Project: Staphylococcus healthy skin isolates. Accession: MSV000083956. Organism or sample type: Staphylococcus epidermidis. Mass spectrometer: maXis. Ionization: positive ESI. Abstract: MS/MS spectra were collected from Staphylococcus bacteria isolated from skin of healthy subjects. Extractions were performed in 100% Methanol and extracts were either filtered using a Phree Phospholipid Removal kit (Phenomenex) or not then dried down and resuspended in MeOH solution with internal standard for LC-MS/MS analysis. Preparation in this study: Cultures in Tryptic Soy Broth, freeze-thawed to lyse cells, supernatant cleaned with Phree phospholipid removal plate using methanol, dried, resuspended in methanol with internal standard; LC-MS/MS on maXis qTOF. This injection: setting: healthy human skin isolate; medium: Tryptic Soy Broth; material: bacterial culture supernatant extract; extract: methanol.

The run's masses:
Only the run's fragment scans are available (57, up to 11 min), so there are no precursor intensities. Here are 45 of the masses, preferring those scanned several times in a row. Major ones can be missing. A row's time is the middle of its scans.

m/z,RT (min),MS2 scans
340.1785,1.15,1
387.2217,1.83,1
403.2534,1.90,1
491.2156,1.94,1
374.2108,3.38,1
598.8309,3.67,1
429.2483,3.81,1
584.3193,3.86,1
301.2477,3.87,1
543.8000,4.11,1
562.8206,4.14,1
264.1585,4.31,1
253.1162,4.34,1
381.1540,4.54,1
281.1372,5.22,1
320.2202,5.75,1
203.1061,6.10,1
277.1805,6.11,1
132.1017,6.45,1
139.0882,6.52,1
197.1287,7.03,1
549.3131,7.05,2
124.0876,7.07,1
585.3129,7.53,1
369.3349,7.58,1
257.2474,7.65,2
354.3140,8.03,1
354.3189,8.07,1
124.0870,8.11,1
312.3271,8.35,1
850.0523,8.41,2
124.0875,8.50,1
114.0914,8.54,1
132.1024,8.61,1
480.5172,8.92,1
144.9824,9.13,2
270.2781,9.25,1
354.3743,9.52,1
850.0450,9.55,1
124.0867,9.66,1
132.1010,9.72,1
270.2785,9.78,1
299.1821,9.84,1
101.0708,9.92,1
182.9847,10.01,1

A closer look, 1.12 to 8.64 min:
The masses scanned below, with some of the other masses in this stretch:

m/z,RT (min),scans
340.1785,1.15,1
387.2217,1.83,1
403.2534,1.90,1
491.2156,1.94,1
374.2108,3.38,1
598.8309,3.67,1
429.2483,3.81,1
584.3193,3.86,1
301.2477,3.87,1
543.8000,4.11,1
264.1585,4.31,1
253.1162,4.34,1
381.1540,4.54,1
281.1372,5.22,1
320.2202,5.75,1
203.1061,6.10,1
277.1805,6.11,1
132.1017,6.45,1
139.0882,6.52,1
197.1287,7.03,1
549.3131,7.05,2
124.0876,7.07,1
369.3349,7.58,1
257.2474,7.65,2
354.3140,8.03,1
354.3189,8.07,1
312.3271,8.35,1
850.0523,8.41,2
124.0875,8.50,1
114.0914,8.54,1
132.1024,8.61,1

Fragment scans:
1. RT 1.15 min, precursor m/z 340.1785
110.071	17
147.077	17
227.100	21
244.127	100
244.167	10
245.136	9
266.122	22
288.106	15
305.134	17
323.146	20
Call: Tentative composition C18H22N5O2+. This scan alone may not settle the call. Much of the strong signal is not assigned to this ion.

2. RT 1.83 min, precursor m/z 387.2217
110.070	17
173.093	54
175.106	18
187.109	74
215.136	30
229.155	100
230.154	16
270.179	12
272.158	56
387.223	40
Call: Likely formula C17H30N4O6 ([M+H]+, ion C17H31N4O6+).
Peaks:
  110.070 C5H8N3+
  173.093 C7H13N2O3+
  175.106 C7H15N2O3+
  187.109 C8H15N2O3+
  229.155 C11H21N2O3+
  230.154 C15H20NO+
  270.179 C13H24N3O3+
  272.158 C12H22N3O4+

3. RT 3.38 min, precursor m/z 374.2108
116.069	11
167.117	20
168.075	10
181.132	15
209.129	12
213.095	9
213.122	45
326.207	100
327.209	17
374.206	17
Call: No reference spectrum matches. Ranked ion formulas (unconfirmed): C17H32N3O4S+, score 0.08. Mass differences fit CH4S to 326.207. Fragments with one fitting formula: 116.069 C5H10NO2+.

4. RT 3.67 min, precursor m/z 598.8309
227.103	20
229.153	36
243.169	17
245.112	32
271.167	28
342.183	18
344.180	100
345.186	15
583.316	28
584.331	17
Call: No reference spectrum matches. No formula scored well.

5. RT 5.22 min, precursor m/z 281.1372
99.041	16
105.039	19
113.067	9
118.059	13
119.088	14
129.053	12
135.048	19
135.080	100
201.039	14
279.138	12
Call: Tentative composition C15H21O5+.
Peaks:
  129.053 C6H9O3+
  135.080 C9H11O+

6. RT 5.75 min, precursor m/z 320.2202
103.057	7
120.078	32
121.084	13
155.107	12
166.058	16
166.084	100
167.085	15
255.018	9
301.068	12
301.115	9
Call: Likely formula C19H29NO3 ([M+H]+, ion C19H30NO3+). Class: Carboxylic acids and derivatives. This scan alone may not settle the call.
Peaks:
  155.107 C9H15O2+
  166.084 C9H12NO2+

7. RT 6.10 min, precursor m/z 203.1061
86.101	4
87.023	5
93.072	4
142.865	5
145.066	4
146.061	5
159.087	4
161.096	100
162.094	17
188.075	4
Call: Likely formula C13H14O2 ([M+H]+, ion C13H15O2+).
Possible structures for C13H14O2 [M+H]+ (probability):
  CC(=O)c1ccc2c(c1)C=CC(C)(C)O2, p=0.29
  octadecanoyl-[ACP], C=C(C)C1Cc2cc(C(C)=O)ccc2O1, p=0.09
  1-(7-ethyl-3-methyl-1-benzofuran-2-yl)ethanone, CCc1cccc2c(C)c(C(C)=O)oc12, p=0.05
  not listed, p=0.57
Peaks:
  161.096 C11H13O+

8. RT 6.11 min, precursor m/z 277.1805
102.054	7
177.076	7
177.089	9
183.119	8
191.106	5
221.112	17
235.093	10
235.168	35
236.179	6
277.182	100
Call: Tentative composition C17H25O3+. This scan alone may not settle the call.

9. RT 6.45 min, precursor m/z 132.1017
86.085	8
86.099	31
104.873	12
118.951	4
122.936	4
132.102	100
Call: The ion is C6H14NO2+.

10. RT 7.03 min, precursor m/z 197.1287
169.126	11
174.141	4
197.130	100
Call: Tentative composition C10H17N2O2+. This scan alone may not settle the call.

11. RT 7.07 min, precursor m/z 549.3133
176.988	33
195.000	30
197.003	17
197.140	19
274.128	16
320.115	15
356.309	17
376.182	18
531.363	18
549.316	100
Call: Tentative composition C25H51NaO9P+. Another ion of the same compound would help confirm this.

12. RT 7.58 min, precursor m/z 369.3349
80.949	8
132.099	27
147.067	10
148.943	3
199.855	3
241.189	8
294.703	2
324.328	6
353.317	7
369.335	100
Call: Tentative composition C23H45O3+. May be an in-source fragment.

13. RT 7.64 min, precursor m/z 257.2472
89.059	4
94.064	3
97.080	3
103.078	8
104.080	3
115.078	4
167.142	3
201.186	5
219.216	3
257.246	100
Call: Tentative composition C16H33O2+.

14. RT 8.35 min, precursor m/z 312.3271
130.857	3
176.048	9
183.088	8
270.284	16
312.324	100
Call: Tentative composition C20H42NO+. This scan alone may not settle the call.

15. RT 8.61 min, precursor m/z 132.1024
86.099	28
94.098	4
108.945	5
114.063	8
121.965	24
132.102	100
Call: Tentative composition C6H14NO2+.

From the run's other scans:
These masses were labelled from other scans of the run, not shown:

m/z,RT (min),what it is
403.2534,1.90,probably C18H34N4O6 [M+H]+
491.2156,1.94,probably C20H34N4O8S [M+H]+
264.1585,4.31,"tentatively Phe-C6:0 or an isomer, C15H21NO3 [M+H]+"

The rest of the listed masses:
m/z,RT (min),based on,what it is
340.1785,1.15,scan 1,tentatively C18H22N5O2+ (the spectrum may be mixed)
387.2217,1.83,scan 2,probably C17H30N4O6 [M+H]+
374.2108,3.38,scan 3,no label
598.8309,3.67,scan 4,no label
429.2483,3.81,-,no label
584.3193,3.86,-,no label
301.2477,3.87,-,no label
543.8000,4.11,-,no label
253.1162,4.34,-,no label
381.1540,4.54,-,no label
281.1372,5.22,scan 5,tentatively C15H21O5+
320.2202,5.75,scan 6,probably C19H29NO3 [M+H]+
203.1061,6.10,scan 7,probably C13H14O2 [M+H]+
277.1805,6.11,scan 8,tentatively C17H25O3+
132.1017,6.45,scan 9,probably C6H14NO2+
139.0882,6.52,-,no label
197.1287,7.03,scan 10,tentatively C10H17N2O2+
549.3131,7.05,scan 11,tentatively C25H51NaO9P+
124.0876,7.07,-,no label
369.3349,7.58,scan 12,tentatively C23H45O3+
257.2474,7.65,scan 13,tentatively C16H33O2+
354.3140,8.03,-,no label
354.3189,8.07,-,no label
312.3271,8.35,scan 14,tentatively C20H42NO+
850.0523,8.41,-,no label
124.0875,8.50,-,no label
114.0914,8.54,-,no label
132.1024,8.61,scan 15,tentatively C6H14NO2+